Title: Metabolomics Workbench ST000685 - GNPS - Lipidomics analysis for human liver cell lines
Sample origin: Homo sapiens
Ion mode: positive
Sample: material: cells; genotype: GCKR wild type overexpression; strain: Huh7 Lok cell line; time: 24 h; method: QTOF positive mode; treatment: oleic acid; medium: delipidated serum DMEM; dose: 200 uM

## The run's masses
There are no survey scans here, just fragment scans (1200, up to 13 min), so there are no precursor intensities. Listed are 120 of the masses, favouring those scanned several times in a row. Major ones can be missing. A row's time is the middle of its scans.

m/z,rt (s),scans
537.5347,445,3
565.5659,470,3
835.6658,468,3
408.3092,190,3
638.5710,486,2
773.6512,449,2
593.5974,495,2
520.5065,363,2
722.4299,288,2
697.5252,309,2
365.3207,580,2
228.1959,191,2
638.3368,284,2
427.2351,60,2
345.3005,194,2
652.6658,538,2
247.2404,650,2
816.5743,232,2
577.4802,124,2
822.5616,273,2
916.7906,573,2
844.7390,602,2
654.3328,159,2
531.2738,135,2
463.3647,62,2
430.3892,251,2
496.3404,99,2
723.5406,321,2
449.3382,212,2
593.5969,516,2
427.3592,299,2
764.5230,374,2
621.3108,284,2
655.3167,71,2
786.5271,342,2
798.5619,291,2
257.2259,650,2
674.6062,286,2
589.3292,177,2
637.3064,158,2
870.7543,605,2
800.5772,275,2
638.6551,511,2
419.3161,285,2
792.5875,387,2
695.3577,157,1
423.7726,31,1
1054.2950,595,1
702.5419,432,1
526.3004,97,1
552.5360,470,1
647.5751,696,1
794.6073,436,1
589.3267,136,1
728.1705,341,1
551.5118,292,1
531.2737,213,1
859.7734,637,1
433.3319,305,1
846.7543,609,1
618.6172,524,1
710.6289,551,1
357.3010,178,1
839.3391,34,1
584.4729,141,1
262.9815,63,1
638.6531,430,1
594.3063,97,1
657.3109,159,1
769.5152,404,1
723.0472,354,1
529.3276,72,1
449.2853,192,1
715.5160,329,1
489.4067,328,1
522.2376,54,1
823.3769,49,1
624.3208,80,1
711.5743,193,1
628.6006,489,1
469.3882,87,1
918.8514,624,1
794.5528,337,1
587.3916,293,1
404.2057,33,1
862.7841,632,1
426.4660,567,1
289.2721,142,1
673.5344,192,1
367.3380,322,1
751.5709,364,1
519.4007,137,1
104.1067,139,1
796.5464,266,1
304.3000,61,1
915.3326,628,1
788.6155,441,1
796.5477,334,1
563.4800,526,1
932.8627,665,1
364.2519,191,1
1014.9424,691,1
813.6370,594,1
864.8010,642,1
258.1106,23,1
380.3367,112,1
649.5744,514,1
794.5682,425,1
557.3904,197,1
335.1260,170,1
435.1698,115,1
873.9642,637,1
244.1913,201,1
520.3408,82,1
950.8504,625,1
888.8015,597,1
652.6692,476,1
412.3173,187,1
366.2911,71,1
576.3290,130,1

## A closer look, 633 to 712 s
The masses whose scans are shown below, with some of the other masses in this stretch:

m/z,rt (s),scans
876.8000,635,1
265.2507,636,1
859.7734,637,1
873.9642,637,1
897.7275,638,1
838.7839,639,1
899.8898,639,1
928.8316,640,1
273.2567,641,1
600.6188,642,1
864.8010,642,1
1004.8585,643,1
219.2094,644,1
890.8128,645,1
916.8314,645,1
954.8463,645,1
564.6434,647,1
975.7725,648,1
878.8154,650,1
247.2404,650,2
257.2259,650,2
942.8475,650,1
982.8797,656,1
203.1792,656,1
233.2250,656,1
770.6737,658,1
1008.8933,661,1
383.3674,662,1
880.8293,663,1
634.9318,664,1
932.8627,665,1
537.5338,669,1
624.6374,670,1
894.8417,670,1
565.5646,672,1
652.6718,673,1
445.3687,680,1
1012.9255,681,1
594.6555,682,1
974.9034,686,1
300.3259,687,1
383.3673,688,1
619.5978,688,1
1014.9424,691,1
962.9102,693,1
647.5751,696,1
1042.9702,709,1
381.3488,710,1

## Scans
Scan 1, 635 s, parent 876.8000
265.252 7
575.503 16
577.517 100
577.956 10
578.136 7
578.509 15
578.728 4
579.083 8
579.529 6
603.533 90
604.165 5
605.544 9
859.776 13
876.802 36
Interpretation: Lipid: TG 52:2 (C55H102O6, [M+NH4]+).
Peak formulas, by exact mass: 876.802 C55H106NO6+ precursor; 859.776 C55H103O6+ (loss of NH3); 603.533 C39H71O4+; 577.517 C37H69O4+; 575.503 C37H67O4+; 265.252 C18H33O+

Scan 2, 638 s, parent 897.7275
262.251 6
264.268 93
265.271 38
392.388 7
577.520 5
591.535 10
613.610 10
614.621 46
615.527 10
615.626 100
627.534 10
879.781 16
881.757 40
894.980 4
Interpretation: Elutes with scan 1, and the two masses fit one molecule, C55H102O6, as [M+NH4]+ there and [M+K]+ here. So this ion is probably C55H102KO6+.

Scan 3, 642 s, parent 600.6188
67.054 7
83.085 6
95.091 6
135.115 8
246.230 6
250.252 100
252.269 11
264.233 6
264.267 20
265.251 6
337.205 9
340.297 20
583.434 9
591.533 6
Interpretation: Small ions: 83.085 C6H11+, 67.054 C5H7+.

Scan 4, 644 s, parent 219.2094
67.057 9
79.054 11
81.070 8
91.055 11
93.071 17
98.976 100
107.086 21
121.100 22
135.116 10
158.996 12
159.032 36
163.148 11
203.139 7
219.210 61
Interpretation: Best ion formula, uncertain: C16H27+.

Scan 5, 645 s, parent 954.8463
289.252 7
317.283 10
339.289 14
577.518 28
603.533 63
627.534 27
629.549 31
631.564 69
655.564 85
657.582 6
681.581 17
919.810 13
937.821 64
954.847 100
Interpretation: Lipid: TG 58:5 (C61H108O6, [M+NH4]+).
Peak formulas, by exact mass: 954.847 C61H112NO6+ precursor; 937.821 C61H109O6+ (loss of NH3); 919.810 C61H107O5+ (loss of H2O + NH3); 681.581 C45H77O4+; 657.582 C43H77O4+; 655.564 C43H75O4+; 631.564 C41H75O4+; 629.549 C41H73O4+; 627.534 C41H71O4+; 603.533 C39H71O4+; 577.518 C37H69O4+; 339.289 C21H39O3+; 317.283 C22H37O+; 289.252 C20H33O+

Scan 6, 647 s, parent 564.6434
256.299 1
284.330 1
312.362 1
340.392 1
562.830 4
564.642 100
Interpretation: Ion formula C39H82N+; adduct and structure open.

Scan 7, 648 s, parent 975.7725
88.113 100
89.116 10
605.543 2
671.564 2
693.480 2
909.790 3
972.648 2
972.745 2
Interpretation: Appears at about the same time as scan 5, and together they fit one molecule, C61H108O6, as [M+NH4]+ there and [M+K]+ here. That would make the ion C61H108KO6+.

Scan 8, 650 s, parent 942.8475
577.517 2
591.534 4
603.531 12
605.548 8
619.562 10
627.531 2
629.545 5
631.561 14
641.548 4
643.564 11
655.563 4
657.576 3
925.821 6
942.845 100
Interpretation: triacylglycerol; TG 57:4; C60H108O6; [M+NH4]+. Sum composition; the individual chains are not resolved.
Peak formulas, by exact mass: 942.845 C60H112NO6+ precursor; 925.821 C60H109O6+ (loss of NH3); 655.563 C43H75O4+; 643.564 C42H75O4+; 641.548 C42H73O4+; 631.561 C41H75O4+; 629.545 C41H73O4+; 627.531 C41H71O4+; 619.562 C40H75O4+; 605.548 C39H73O4+; 603.531 C39H71O4+; 591.534 C38H71O4+; 577.517 C37H69O4+

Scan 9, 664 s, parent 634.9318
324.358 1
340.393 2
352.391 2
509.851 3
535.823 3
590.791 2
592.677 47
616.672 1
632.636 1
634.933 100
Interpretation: Likely inorganic or metal-containing ion. (p = 0.65)

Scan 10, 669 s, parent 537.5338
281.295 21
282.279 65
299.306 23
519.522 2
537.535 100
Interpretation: [M+H]+ of C34H68N2O2; a weak lead is N-[2-(hexadecanoylamino)ethyl]hexadecanamide, CCCCCCCCCCCCCCCC(=O)NCCNC(=O)CCCCCCCCCCCCCCC or something close to it. (p = 0.51).
Peak formulas, by exact mass: 537.535 C34H69N2O2+ precursor; 299.306 C18H39N2O+; 282.279 C18H36NO+; 281.295 C18H37N2+
Candidates for C34H68N2O2 [M+H]+, with the chance of each: N-[2-(hexadecanoylamino)ethyl]hexadecanamide, CCCCCCCCCCCCCCCC(=O)NCCNC(=O)CCCCCCCCCCCCCCC 0.42; 2-hexyl-N-[2-(2-hexyldecanoylamino)ethyl]decanamide, CCCCCCCCC(CCCCCC)C(=O)NCCNC(=O)C(CCCCCC)CCCCCCCC 0.04; not listed 0.54

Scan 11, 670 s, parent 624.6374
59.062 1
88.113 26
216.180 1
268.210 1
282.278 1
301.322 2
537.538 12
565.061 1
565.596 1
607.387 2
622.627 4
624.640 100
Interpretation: Ranked ion formulas (unconfirmed): C39H82N3O2+ 0.10. Small ions: 88.113 C5H14N+.

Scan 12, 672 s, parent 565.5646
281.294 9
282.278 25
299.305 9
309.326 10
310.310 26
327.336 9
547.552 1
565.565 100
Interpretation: [M+H]+ of C36H72N2O2; a weak lead is N-[2-(hexadecanoylamino)ethyl]octadecanamide, CCCCCCCCCCCCCCCCCC(=O)NCCNC(=O)CCCCCCCCCCCCCCC or something close to it. (p = 0.52). Likely class: Fatty Acyls.
Peak formulas, by exact mass: 565.565 C36H73N2O2+ precursor; 547.552 C36H71N2O+ (loss of H2O); 327.336 C20H43N2O+; 310.310 C20H40NO+; 309.326 C20H41N2+; 299.305 C18H39N2O+; 282.278 C18H36NO+; 281.294 C18H37N2+
Candidates for C36H72N2O2 [M+H]+, with the chance of each: N-[2-(hexadecanoylamino)ethyl]octadecanamide, CCCCCCCCCCCCCCCCCC(=O)NCCNC(=O)CCCCCCCCCCCCCCC 0.43; not listed 0.57

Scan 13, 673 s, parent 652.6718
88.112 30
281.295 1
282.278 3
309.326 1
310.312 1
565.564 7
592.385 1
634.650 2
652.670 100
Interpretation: Ranked ion formulas (unconfirmed): C41H86N3O2+ 0.12. Small ions: 88.112 C5H14N+.

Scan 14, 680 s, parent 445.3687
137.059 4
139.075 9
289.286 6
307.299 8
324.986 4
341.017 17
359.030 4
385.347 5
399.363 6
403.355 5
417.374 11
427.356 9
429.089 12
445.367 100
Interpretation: Likely siloxane background ion. (p = 0.95)

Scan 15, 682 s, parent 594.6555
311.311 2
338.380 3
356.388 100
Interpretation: Best ion formula, uncertain: C40H84NO+. (p = 0.66).
Peak formulas, by exact mass: 356.388 C23H50NO+

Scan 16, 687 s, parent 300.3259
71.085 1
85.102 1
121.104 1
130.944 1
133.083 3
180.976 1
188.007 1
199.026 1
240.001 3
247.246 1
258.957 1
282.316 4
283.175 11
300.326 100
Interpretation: Best ion formula, uncertain: C19H42NO+.

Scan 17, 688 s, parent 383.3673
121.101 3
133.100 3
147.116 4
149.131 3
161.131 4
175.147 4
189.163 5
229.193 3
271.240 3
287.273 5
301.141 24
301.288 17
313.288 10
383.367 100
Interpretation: Ion formula C28H47+; adduct and structure open. A better scan would help confirm this. (p = 0.91).
Peak formulas, by exact mass: 383.367 C28H47+ precursor; 313.288 C23H37+ (loss of C5H10); 301.288 C22H37+ (loss of C6H10); 287.273 C21H35+ (loss of C7H12); 271.240 C20H31+; 229.193 C17H25+; 189.163 C14H21+; 175.147 C13H19+; 149.131 C11H17+; 147.116 C11H15+; 133.100 C10H13+; 121.101 C9H13+

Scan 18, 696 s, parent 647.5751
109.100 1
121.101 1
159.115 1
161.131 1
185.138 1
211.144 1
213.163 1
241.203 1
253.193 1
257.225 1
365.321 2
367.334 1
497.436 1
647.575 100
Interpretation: Best ion formula, uncertain: C45H75O2+. (p = 0.76).
Peak formulas, by exact mass: 647.575 C45H75O2+ precursor; 497.436 C34H57O2+; 367.334 C27H43+; 365.321 C27H41+; 257.225 C19H29+; 253.193 C19H25+; 213.163 C16H21+; 159.115 C12H15+; 121.101 C9H13+; 109.100 C8H13+
Candidates for C45H74O2 [M+H]+, with the chance of each: CCCCCCCCC=CCCCCCCCC(=O)OC1CCC2(C)C(=CC=C3C2CCC2(C)C3CCC2C(C)CCC=C(C)C)C1 0.10; CCCCCC=CCC=CCCCCCCCC(=O)OC1CCC2(C)C(=CC=C3C2CCC2(C)C3CCC2C(C)CCCC(C)C)C1 0.08; CCCCCC=CCC=CCCCCCCCC(=O)OC1CCC2(C)C(=CCC3C2CCC2(C)C(C(C)CCC=C(C)C)CCC32)C1 0.08; CCCCCCCCC=CCC=CCCC(=O)OC1CCC2(C)C(=CCC3C2CCC2(C)C(C(C)C=CC(CC)C(C)C)CCC32)C1 0.08; C=C1CCC(OC(=O)CCCCCCCC=CCC=CCCCCC)CC1=CC=C1CCCC2(C)C1CCC2C(C)CCCC(C)C 0.07; not listed 0.59

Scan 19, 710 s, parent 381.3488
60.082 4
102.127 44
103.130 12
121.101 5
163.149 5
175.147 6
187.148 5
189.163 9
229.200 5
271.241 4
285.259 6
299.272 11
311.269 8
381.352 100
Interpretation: Best ion formula, uncertain: C28H45+. A better scan would help confirm this.

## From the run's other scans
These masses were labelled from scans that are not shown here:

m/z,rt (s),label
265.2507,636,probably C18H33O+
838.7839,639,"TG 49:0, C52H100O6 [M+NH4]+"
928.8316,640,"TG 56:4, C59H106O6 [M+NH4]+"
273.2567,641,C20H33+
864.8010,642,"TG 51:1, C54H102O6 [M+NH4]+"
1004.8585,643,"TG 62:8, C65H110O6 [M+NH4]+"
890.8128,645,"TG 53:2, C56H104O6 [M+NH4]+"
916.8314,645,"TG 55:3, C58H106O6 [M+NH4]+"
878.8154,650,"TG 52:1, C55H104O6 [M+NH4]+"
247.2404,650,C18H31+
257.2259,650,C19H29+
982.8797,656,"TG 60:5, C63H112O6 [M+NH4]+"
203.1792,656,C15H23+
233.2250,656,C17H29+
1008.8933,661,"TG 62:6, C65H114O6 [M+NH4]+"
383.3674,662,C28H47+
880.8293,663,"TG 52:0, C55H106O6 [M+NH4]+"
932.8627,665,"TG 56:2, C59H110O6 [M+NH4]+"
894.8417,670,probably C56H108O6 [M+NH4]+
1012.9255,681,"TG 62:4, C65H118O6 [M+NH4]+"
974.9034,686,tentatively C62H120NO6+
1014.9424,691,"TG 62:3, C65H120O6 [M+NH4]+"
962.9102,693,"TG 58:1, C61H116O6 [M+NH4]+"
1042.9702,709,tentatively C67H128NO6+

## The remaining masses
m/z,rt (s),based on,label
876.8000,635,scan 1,"TG 52:2, C55H102O6 [M+NH4]+"
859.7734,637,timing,probably [M+H]+ of the molecule that gives 876.8000 (TG 52:2)
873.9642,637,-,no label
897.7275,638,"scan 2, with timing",probably [M+K]+ of the molecule that gives 876.8000 (TG 52:2)
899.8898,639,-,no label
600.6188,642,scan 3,no label
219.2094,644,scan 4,tentatively C16H27+
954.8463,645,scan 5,"TG 58:5, C61H108O6 [M+NH4]+"
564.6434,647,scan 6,probably C39H82N+
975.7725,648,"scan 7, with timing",probably [M+K]+ of the molecule that gives 954.8463 (TG 58:5)
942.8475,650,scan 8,"TG 57:4, C60H108O6 [M+NH4]+"
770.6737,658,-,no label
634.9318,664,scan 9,probably an inorganic or metal-containing ion
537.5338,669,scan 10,"tentatively N-[2-(hexadecanoylamino)ethyl]hexadecanamide or an isomer, C34H68N2O2 [M+H]+, usually a lab contaminant"
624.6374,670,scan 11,no label
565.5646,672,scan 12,"tentatively N-[2-(hexadecanoylamino)ethyl]octadecanamide or an isomer, C36H72N2O2 [M+H]+, usually a lab contaminant"
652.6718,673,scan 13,no label
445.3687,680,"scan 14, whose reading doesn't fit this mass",no label
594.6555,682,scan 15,tentatively C40H84NO+
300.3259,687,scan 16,tentatively C19H42NO+
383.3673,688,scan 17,probably C28H47+
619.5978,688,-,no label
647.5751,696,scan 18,tentatively C45H75O2+
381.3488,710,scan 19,tentatively C28H45+

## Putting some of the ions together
- At 635 s, 3 masses probably come from one molecule, TG 52:2 (C55H102O6): 876.8000 [M+NH4]+, 859.7734 [M+H]+ and 897.7275 [M+K]+.
- At 645 s, 2 masses probably come from one molecule, TG 58:5 (C61H108O6): 954.8463 [M+NH4]+ and 975.7725 [M+K]+.